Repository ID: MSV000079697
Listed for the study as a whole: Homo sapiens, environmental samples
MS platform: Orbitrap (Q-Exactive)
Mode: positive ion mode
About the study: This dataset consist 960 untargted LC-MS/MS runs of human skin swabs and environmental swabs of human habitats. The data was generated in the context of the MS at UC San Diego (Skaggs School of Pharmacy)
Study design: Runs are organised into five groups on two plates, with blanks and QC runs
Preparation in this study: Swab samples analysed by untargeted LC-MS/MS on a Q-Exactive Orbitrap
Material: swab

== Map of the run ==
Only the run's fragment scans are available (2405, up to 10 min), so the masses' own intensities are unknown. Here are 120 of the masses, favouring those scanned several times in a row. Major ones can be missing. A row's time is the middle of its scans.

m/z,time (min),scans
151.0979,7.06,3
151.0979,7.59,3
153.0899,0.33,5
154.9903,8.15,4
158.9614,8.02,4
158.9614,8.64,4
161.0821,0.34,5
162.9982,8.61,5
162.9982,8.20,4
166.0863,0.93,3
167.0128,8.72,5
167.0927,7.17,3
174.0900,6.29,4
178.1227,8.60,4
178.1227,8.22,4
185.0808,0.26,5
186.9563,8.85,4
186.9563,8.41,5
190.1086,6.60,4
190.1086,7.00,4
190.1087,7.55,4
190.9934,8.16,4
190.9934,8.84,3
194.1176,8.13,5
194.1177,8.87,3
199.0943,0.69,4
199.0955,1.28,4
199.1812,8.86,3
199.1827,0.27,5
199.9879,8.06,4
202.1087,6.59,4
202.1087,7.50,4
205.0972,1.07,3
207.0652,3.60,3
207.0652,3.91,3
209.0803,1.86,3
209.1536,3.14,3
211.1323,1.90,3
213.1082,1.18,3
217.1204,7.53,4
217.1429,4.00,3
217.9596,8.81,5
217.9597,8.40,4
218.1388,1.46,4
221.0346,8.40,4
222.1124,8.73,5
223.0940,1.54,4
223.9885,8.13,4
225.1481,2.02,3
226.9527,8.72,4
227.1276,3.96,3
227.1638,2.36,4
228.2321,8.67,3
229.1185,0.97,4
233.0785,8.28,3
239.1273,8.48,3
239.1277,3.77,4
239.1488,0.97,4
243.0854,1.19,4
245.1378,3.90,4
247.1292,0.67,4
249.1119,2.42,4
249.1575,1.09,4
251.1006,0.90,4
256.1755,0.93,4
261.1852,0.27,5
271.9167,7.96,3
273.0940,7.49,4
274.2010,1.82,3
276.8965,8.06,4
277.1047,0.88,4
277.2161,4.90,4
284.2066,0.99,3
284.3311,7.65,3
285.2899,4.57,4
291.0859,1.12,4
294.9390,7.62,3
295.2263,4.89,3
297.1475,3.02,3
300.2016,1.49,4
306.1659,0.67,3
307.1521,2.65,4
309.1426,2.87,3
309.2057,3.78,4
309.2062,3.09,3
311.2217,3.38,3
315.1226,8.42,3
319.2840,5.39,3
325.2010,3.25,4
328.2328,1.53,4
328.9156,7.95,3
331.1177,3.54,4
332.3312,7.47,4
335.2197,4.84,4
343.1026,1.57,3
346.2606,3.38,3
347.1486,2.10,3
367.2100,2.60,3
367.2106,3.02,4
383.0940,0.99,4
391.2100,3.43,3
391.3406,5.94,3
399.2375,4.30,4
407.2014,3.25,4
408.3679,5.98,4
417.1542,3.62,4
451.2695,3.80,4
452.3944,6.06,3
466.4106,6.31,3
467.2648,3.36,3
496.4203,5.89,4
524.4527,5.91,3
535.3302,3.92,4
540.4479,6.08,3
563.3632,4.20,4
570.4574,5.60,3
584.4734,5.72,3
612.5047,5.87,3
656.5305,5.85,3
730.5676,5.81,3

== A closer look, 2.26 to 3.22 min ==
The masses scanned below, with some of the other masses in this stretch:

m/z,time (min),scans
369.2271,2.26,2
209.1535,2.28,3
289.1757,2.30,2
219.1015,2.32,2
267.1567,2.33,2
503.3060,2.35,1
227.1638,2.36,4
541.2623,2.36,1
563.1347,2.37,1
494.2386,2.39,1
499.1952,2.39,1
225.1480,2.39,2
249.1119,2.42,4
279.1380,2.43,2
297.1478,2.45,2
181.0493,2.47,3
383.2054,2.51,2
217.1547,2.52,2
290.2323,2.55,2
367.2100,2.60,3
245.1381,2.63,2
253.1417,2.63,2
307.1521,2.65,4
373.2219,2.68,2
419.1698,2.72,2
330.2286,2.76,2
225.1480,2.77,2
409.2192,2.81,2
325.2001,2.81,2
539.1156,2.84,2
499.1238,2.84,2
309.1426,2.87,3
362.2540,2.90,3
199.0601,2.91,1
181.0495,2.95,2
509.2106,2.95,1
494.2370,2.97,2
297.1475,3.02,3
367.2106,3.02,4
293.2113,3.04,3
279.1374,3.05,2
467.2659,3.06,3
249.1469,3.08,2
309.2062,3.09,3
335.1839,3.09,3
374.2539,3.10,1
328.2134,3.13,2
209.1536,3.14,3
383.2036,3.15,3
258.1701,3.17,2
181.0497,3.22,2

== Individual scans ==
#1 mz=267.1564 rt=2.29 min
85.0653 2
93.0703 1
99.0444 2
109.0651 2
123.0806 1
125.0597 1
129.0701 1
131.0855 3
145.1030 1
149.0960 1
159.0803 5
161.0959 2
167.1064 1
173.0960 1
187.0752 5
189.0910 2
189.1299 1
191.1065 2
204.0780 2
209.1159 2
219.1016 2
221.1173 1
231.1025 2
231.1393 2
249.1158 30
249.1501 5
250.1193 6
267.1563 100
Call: Tentative composition C13H24NaO4+. This spectrum alone may not be enough to confirm it.

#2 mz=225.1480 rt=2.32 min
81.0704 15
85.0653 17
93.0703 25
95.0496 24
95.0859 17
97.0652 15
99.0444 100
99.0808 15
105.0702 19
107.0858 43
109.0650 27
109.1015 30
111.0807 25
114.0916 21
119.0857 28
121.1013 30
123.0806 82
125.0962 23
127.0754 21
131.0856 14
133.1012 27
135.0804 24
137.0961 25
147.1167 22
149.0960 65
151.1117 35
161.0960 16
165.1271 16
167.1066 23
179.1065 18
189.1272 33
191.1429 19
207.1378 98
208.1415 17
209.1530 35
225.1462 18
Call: Ion C13H21O3+, likely [M+H]+ of C13H20O3; structure open. Confidence 0.88.
Assigned peaks:
81.0704 C6H9+
85.0653 C5H9O+
93.0703 C7H9+
95.0496 C6H7O+
95.0859 C7H11+
97.0652 C6H9O+
99.0444 C5H7O2+
99.0808 C6H11O+
105.0702 C8H9+
107.0858 C8H11+
109.0650 C7H9O+
109.1015 C8H13+
111.0807 C7H11O+
119.0857 C9H11+
121.1013 C9H13+
127.0754 C7H11O2+
131.0856 C10H11+
133.1012 C10H13+
135.0804 C9H11O+
137.0961 C9H13O+
147.1167 C11H15+
149.0960 C10H13O+
151.1117 C10H15O+
161.0960 C11H13O+
165.1271 C11H17O+
167.1066 C10H15O2+
179.1065 C11H15O2+
189.1272 C13H17O+
207.1378 C13H19O2+
225.1462 precursor

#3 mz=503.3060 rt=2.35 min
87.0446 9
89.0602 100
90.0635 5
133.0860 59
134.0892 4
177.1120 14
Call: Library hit: undecaethylene glycol; C22H46O12; [M+H]+; O(CCOCCOCCOCCO)CCOCCOCCOCCOCCOCCOCCO.
Assigned peaks:
87.0446 C4H7O2+
89.0602 C4H9O2+ (*CCOCCO)
133.0860 C6H13O3+ (*CCOCCOCCO)
177.1120 C8H17O4+ (*CCOCCOCCOCCO)

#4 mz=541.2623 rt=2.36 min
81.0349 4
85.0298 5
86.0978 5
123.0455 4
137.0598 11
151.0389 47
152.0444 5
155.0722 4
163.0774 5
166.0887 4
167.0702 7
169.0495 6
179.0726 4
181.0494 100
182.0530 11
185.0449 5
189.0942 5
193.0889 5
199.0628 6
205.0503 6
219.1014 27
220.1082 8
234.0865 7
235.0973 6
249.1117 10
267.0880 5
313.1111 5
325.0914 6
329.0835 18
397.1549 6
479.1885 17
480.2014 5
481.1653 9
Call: Comes out with scan 3, and together they fit one molecule, C22H46O12, as [M+H]+ there and [M+K]+ here. [M+K]+ of C22H46O12, probably undecaethylene glycol, OCCOCCOCCOCCOCCOCCOCCOCCOCCOCCOCCO. Confidence 0.84. Class: Organooxygen compounds. Another ion of the same compound would help confirm this.
Assigned peaks:
137.0598 C8H9O2+
151.0389 C8H7O3+
167.0702 C9H11O3+
169.0495 C8H9O4+
181.0494 C9H9O4+
185.0449 C8H9O5+
205.0503 C11H9O4+
219.1014 C13H15O3+
235.0973 C13H15O4+
249.1117 C14H17O4+
325.0914 C10H22KO9+
479.1885 C19H36KO11+

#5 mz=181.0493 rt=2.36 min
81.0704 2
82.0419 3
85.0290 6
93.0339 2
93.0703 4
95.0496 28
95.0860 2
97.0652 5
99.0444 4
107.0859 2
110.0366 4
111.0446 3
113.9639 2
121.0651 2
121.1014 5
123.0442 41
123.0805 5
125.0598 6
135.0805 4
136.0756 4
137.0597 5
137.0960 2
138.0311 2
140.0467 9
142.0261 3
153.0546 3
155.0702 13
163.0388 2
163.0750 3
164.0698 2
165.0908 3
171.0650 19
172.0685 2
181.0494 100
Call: [M+H-H2O]+ of C9H10O5; probably Syringic acid, COc1cc(C(=O)O)cc(OC)c1O or a near isomer. Confidence 0.83.
Assigned peaks:
81.0704 C6H9+
85.0290 C4H5O2+
93.0339 C6H5O+
93.0703 C7H9+
95.0496 C6H7O+
97.0652 C6H9O+
99.0444 C5H7O2+
111.0446 C6H7O2+
123.0442 C7H7O2+
125.0598 C7H9O2+
137.0597 C8H9O2+
140.0467 C7H8O3+•
153.0546 C8H9O3+
163.0388 C9H7O3+
181.0494 precursor
Possible structures for C9H10O5 [M+H-H2O]+ (probability):
Syringic acid, COc1cc(C(=O)O)cc(OC)c1O: 41%
something else: 59%

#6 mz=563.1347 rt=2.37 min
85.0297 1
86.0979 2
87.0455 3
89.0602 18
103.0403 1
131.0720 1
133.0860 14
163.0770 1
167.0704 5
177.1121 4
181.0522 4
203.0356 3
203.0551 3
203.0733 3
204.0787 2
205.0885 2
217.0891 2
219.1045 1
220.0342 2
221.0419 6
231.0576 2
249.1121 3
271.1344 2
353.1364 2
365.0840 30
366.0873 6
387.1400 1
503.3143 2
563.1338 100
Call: By mass alone: 133.0860 C6H13O3+, 89.0602 C4H9O2+. Often a marker: 133.0860 (polyethylene glycol unit), 89.0602 (polyethylene glycol unit); isomers are possible. No confident formula. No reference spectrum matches.

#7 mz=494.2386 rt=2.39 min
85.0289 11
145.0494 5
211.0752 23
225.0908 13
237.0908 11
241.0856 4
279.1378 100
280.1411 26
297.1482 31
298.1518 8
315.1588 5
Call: Ion C25H36NO9+, likely [M+NH4]+ of C25H32O9; structure open.

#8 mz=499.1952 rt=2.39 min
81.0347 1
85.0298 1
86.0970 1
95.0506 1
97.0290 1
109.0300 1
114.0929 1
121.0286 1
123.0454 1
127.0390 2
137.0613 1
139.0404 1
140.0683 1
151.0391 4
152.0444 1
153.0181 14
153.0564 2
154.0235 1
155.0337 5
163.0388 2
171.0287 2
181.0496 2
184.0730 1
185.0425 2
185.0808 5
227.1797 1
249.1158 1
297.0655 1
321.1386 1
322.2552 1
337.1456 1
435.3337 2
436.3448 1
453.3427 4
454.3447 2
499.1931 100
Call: Elutes with scan 7, and together they fit one molecule, C25H32O9, as [M+NH4]+ there and [M+Na]+ here. Going by this scan only: By mass alone: 127.0390 C6H7O3+, 97.0290 C5H5O2+, 86.0970 C5H12N+. No confident formula. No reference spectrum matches.

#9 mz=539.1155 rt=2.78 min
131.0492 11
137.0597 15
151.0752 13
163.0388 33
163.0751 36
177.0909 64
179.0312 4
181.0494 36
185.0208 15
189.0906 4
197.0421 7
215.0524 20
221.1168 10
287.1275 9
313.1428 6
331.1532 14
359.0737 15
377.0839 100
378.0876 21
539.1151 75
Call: [M+Na]+ of C25H24O12; probably Isochlorogenic acid A, O=C(C=Cc1ccc(O)c(O)c1)OC1CC(O)(C(=O)O)CC(OC(=O)C=Cc2ccc(O)c(O)c2)C1O or a near isomer. Confidence 0.82.
Assigned peaks:
131.0492 C9H7O+
137.0597 C8H9O2+
151.0752 C9H11O2+
163.0388 C9H7O3+
163.0751 C10H11O2+
177.0909 C11H13O2+
179.0312 C7H8NaO4+
181.0494 C9H9O4+
185.0208 C9H6NaO3+
189.0906 C12H13O2+
197.0421 C7H10NaO5+
215.0524 C7H12NaO6+
221.1168 C13H17O3+
287.1275 C17H19O4+
359.0737 C16H16NaO8+
377.0839 C16H18NaO9+
539.1151 precursor
Possible structures for C25H24O12 [M+Na]+ (probability):
Isochlorogenic acid A, O=C(C=Cc1ccc(O)c(O)c1)OC1CC(O)(C(=O)O)CC(OC(=O)C=Cc2ccc(O)c(O)c2)C1O: 11%
1,4-Dicaffeoylquinic acid, O=C(C=Cc1ccc(O)c(O)c1)OC1C(O)CC(OC(=O)C=Cc2ccc(O)c(O)c2)(C(=O)O)CC1O: 8%
O=C(C=Cc1ccc(O)c(O)c1)OC1CC(O)(C(=O)O)CC(O)C1OC(=O)C=Cc1cccc(O)c1O: 4%
3,4-di-O-caffeoylquinic acid, O=C(C=Cc1ccc(O)c(O)c1)OC1CC(O)(C(=O)O)CC(O)C1OC(=O)C=Cc1ccc(O)c(O)c1: 4%
Cynarin, O=C(C=Cc1ccc(O)c(O)c1)OC1CC(OC(=O)C=Cc2ccc(O)c(O)c2)(C(=O)O)CC(O)C1O: 3%
something else: 70%

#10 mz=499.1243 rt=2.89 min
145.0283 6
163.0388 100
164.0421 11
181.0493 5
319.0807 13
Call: Isochlorogenic acid A, C25H24O12, [M+H-H2O]+, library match (level 2). SMILES O=C(C=Cc1ccc(O)c(O)c1)OC1CC(O)(C(=O)O)CC(OC(=O)C=Cc2ccc(O)c(O)c2)C1O The isomer Cynarin (O=C(C=Cc1ccc(O)c(O)c1)OC1CC(OC(=O)C=Cc2ccc(O)c(O)c2)(C(=O)O)CC(O)C1O) fits about as well. Compound class: Organic oxygen compounds / Organooxygen compounds.
Assigned peaks:
145.0283 C9H5O2+
163.0388 C9H7O3+
181.0493 C9H9O4+
319.0807 C16H15O7+

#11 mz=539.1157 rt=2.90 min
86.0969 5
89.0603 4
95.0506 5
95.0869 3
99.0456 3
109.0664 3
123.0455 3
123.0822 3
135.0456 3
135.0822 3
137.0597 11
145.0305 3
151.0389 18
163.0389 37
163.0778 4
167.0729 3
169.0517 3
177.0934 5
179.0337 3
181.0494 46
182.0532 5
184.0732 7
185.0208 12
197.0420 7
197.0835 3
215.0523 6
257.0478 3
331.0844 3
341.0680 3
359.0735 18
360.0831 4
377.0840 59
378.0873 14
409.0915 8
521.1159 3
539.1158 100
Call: 3,4-di-O-caffeoylquinic acid, O=C(C=Cc1ccc(O)c(O)c1)OC1CC(O)(C(=O)O)CC(O)C1OC(=O)C=Cc1ccc(O)c(O)c1 or a close isomer (C25H24O12, [M+Na]+). Confidence 0.95.
Assigned peaks:
89.0603 C4H9O2+
137.0597 C8H9O2+
151.0389 C8H7O3+
163.0389 C9H7O3+
179.0337 C9H7O4+
181.0494 C9H9O4+
185.0208 C9H6NaO3+
197.0420 C7H10NaO5+
215.0523 C7H12NaO6+
359.0735 C16H16NaO8+
377.0840 C16H18NaO9+
539.1158 precursor
Possible structures for C25H24O12 [M+Na]+ (probability):
3,4-di-O-caffeoylquinic acid, O=C(C=Cc1ccc(O)c(O)c1)OC1CC(O)(C(=O)O)CC(O)C1OC(=O)C=Cc1ccc(O)c(O)c1: 46%
Isochlorogenic acid A, O=C(C=Cc1ccc(O)c(O)c1)OC1CC(O)(C(=O)O)CC(OC(=O)C=Cc2ccc(O)c(O)c2)C1O: 11%
1,4-Dicaffeoylquinic acid, O=C(C=Cc1ccc(O)c(O)c1)OC1C(O)CC(OC(=O)C=Cc2ccc(O)c(O)c2)(C(=O)O)CC1O: 8%
O=C(C=Cc1ccc(O)c(O)c1)OC1CC(O)(C(=O)O)CC(O)C1OC(=O)C=Cc1cc(O)cc(O)c1: 6%
O=C(C=Cc1ccc(O)c(O)c1)OC(=O)C1(O)CC(O)C(O)C(OC(=O)C=Cc2cccc(O)c2O)C1: 5%
something else: 24%

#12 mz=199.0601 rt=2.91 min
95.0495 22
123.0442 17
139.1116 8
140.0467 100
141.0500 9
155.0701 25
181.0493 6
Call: Level 2: Syringic acid | C9H10O5 | [M+H]+ | COc1cc(C(=O)O)cc(OC)c1O.
Assigned peaks:
95.0495 C6H7O+
123.0442 C7H7O2+
140.0467 C7H8O3+•
155.0701 C8H11O3+
181.0493 C9H9O4+

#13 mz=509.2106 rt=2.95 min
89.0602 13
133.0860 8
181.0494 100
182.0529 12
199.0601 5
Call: By mass alone: 133.0860 C6H13O3+, 89.0602 C4H9O2+. No confident formula. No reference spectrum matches.

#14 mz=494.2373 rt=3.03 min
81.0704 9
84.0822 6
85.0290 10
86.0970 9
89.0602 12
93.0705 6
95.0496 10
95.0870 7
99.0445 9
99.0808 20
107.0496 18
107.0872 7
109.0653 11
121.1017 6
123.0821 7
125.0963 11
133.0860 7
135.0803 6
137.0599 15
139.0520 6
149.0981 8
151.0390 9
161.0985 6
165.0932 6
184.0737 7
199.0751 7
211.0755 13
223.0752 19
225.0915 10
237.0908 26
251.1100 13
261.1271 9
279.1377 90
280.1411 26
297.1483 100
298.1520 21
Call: Ion C25H36NO9+, likely [M+NH4]+ of C25H32O9; structure open. Confidence 0.97.
Assigned peaks:
81.0704 C6H9+
85.0290 C4H5O2+
89.0602 C4H9O2+
93.0705 C7H9+
95.0496 C6H7O+
99.0445 C5H7O2+
99.0808 C6H11O+
107.0496 C7H7O+
109.0653 C7H9O+
121.1017 C9H13+
133.0860 C6H13O3+
135.0803 C9H11O+
137.0599 C8H9O2+
151.0390 C8H7O3+
199.0751 C13H11O2+
211.0755 C14H11O2+
223.0752 C15H11O2+
225.0915 C15H13O2+
237.0908 C16H13O2+
261.1271 C19H17O+
297.1483 C19H21O3+

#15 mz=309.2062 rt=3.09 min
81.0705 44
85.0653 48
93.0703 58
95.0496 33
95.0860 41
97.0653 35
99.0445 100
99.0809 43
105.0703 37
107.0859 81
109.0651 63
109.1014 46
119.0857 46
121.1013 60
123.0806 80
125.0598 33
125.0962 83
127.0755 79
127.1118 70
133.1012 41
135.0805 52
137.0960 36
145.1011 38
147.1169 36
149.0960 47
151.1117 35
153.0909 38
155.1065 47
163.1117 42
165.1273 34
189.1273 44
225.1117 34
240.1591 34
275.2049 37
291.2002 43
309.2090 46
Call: Composition C18H29O4+; not identified further. Confidence 1.00.
Assigned peaks:
81.0705 C6H9+
85.0653 C5H9O+
93.0703 C7H9+
95.0496 C6H7O+
95.0860 C7H11+
97.0653 C6H9O+
99.0445 C5H7O2+
99.0809 C6H11O+
105.0703 C8H9+
107.0859 C8H11+
109.0651 C7H9O+
109.1014 C8H13+
119.0857 C9H11+
121.1013 C9H13+
125.0598 C7H9O2+
127.0755 C7H11O2+
127.1118 C8H15O+
133.1012 C10H13+
135.0805 C9H11O+
137.0960 C9H13O+
145.1011 C11H13+
147.1169 C11H15+
149.0960 C10H13O+
151.1117 C10H15O+
153.0909 C9H13O2+
155.1065 C9H15O2+
163.1117 C11H15O+
165.1273 C11H17O+
189.1273 C13H17O+
225.1117 C12H17O4+
309.2090 precursor

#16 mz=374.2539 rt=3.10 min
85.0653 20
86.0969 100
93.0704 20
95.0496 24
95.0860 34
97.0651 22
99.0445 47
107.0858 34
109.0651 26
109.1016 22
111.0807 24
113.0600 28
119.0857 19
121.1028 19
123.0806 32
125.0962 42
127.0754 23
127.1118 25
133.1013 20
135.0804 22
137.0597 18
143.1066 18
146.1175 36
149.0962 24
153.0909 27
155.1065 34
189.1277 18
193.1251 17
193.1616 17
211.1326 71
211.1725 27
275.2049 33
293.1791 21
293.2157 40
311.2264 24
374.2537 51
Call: Composition C19H36NO6+; not identified further. Confidence 0.93.
Assigned peaks:
85.0653 C5H9O+
93.0704 C7H9+
95.0496 C6H7O+
95.0860 C7H11+
97.0651 C6H9O+
99.0445 C5H7O2+
107.0858 C8H11+
109.0651 C7H9O+
109.1016 C8H13+
111.0807 C7H11O+
113.0600 C6H9O2+
119.0857 C9H11+
127.0754 C7H11O2+
127.1118 C8H15O+
133.1013 C10H13+
135.0804 C9H11O+
137.0597 C8H9O2+
143.1066 C8H15O2+
149.0962 C10H13O+
153.0909 C9H13O2+
155.1065 C9H15O2+
189.1277 C13H17O+
211.1326 C12H19O3+
374.2537 precursor

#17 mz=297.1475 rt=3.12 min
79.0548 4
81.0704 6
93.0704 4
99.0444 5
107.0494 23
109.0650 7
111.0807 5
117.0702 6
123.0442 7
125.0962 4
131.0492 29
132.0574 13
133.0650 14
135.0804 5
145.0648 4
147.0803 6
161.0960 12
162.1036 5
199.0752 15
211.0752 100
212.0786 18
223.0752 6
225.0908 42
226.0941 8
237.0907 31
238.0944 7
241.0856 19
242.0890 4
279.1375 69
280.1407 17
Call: Ion C19H21O3+, likely [M+H]+ of C19H20O3; structure open. Confidence 0.98.
Assigned peaks:
79.0548 C6H7+
81.0704 C6H9+
93.0704 C7H9+
99.0444 C5H7O2+
107.0494 C7H7O+
109.0650 C7H9O+
111.0807 C7H11O+
117.0702 C9H9+
123.0442 C7H7O2+
131.0492 C9H7O+
132.0574 C9H8O+•
133.0650 C9H9O+
135.0804 C9H11O+
145.0648 C10H9O+
147.0803 C10H11O+
161.0960 C11H13O+
199.0752 C13H11O2+
211.0752 C14H11O2+
223.0752 C15H11O2+
225.0908 C15H13O2+
237.0907 C16H13O2+
241.0856 C15H13O3+
279.1375 C19H19O2+
Possible structures for C19H20O3 [M+H]+ (probability):
Acerogenin L, O=C1CCCCc2ccc(cc2)Oc2cc(ccc2O)CC1: 6%
Oc1ccc2cc1Oc1ccc(cc1)CCC(O)CCC=C2 (in silico): 4%
something else: 90%

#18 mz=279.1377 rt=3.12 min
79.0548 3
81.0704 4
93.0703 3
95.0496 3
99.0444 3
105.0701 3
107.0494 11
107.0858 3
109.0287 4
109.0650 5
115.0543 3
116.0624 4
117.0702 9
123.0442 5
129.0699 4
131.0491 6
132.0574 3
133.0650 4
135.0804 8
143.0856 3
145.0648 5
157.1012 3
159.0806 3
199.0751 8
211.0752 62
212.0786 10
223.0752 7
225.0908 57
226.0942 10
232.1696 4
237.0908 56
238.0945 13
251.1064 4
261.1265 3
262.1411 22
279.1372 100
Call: Composition C19H19O2+; not identified further. Confidence 0.96.
Assigned peaks:
79.0548 C6H7+
81.0704 C6H9+
93.0703 C7H9+
95.0496 C6H7O+
99.0444 C5H7O2+
105.0701 C8H9+
107.0494 C7H7O+
107.0858 C8H11+
109.0287 C6H5O2+
109.0650 C7H9O+
115.0543 C9H7+
117.0702 C9H9+
123.0442 C7H7O2+
129.0699 C10H9+
131.0491 C9H7O+
133.0650 C9H9O+
135.0804 C9H11O+
143.0856 C11H11+
145.0648 C10H9O+
157.1012 C12H13+
159.0806 C11H11O+
199.0751 C13H11O2+
211.0752 C14H11O2+
223.0752 C15H11O2+
225.0908 C15H13O2+
237.0908 C16H13O2+
251.1064 C17H15O2+
261.1265 C19H17O+
279.1372 precursor

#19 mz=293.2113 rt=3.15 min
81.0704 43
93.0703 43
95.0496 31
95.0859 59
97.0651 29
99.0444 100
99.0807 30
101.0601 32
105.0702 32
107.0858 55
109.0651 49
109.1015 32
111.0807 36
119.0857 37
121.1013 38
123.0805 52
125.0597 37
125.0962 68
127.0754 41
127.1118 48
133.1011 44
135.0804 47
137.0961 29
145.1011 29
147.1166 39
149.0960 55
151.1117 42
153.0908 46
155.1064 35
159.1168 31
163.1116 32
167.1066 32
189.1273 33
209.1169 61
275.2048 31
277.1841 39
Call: Composition C18H29O3+; not identified further. Confidence 1.00.
Assigned peaks:
81.0704 C6H9+
93.0703 C7H9+
95.0496 C6H7O+
95.0859 C7H11+
97.0651 C6H9O+
99.0444 C5H7O2+
99.0807 C6H11O+
101.0601 C5H9O2+
105.0702 C8H9+
107.0858 C8H11+
109.0651 C7H9O+
109.1015 C8H13+
111.0807 C7H11O+
119.0857 C9H11+
121.1013 C9H13+
125.0597 C7H9O2+
127.0754 C7H11O2+
127.1118 C8H15O+
133.1011 C10H13+
135.0804 C9H11O+
137.0961 C9H13O+
145.1011 C11H13+
147.1166 C11H15+
149.0960 C10H13O+
151.1117 C10H15O+
153.0908 C9H13O2+
155.1064 C9H15O2+
159.1168 C12H15+
163.1116 C11H15O+
167.1066 C10H15O2+
189.1273 C13H17O+
209.1169 C12H17O3+

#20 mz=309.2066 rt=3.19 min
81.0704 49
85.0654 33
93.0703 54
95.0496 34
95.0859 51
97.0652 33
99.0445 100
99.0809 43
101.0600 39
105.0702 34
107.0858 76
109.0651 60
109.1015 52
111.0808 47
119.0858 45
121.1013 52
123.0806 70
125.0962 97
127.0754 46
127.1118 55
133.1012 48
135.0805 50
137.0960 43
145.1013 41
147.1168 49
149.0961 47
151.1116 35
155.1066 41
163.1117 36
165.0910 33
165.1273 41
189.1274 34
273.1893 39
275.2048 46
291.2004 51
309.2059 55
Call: Composition C18H29O4+; not identified further. Confidence 1.00.
Assigned peaks:
81.0704 C6H9+
85.0654 C5H9O+
93.0703 C7H9+
95.0496 C6H7O+
95.0859 C7H11+
97.0652 C6H9O+
99.0445 C5H7O2+
99.0809 C6H11O+
101.0600 C5H9O2+
105.0702 C8H9+
107.0858 C8H11+
109.0651 C7H9O+
109.1015 C8H13+
111.0808 C7H11O+
119.0858 C9H11+
121.1013 C9H13+
127.0754 C7H11O2+
127.1118 C8H15O+
133.1012 C10H13+
135.0805 C9H11O+
137.0960 C9H13O+
145.1013 C11H13+
147.1168 C11H15+
149.0961 C10H13O+
151.1116 C10H15O+
155.1066 C9H15O2+
163.1117 C11H15O+
165.0910 C10H13O2+
165.1273 C11H17O+
189.1274 C13H17O+
309.2059 precursor

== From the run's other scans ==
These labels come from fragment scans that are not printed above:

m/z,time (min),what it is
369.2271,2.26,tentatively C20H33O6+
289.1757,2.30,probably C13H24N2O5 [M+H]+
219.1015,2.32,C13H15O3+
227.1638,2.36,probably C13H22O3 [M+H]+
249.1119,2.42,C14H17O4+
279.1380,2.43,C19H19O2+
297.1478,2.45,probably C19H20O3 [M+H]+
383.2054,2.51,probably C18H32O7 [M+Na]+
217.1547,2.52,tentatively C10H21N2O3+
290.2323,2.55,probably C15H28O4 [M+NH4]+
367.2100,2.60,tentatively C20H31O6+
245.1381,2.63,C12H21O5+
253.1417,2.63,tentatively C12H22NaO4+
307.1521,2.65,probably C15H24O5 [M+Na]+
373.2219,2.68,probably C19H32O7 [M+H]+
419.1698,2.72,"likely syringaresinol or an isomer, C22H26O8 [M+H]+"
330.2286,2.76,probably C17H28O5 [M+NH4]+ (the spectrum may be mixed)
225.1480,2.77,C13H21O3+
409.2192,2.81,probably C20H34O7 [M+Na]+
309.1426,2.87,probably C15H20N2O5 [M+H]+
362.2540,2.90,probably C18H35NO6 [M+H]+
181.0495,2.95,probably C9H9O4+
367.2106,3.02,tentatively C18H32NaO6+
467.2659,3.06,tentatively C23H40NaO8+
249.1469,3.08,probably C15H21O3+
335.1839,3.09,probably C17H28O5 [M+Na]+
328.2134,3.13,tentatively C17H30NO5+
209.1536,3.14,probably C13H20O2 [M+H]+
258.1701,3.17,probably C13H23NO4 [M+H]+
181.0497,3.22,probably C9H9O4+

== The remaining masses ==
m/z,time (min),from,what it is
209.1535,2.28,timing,probably [M+H-H2O]+ of the molecule that gives 227.1638 (C13H22O3)
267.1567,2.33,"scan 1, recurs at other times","tentatively C13H24NaO4+ (perhaps background, or a peak's tail)"
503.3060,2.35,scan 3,"putatively undecaethylene glycol, C22H46O12 [M+H]+, usually a lab contaminant"
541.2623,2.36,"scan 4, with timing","probably [M+K]+ of the molecule that gives 503.3060 (putatively undecaethylene glycol), usually a lab contaminant"
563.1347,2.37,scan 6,no label
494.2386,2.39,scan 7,probably C25H32O9 [M+NH4]+
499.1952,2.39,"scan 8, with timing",probably [M+Na]+ of the molecule that gives 494.2386 (C25H32O9)
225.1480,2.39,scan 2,probably C13H20O3 [M+H]+
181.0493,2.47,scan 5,"likely Syringic acid or an isomer, C9H10O5 [M+H-H2O]+"
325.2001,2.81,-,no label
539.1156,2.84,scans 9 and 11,"likely Isochlorogenic acid A or an isomer, C25H24O12 [M+Na]+"
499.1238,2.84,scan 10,"putatively Isochlorogenic acid A or an isomer, C25H24O12 [M+H-H2O]+"
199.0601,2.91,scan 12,"putatively Syringic acid, C9H10O5 [M+H]+"
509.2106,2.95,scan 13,no label
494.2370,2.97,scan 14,probably C25H32O9 [M+NH4]+
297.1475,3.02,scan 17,probably C19H20O3 [M+H]+
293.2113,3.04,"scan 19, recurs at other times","C18H29O3+ (perhaps background, or a peak's tail)"
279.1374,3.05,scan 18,C19H19O2+
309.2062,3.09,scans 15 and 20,C18H29O4+
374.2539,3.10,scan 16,C19H36NO6+
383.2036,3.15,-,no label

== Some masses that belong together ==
- At 2.35 min, 2 masses probably come from one molecule, putatively undecaethylene glycol (C22H46O12), usually a lab contaminant: 503.3060 [M+H]+ and 541.2623 [M+K]+.
- At 2.36 min, 2 masses probably come from one molecule, C13H22O3: 227.1638 [M+H]+ and 209.1535 [M+H-H2O]+.
- At 2.39 min, 2 masses probably come from one molecule, C25H32O9: 494.2386 [M+NH4]+ and 499.1952 [M+Na]+.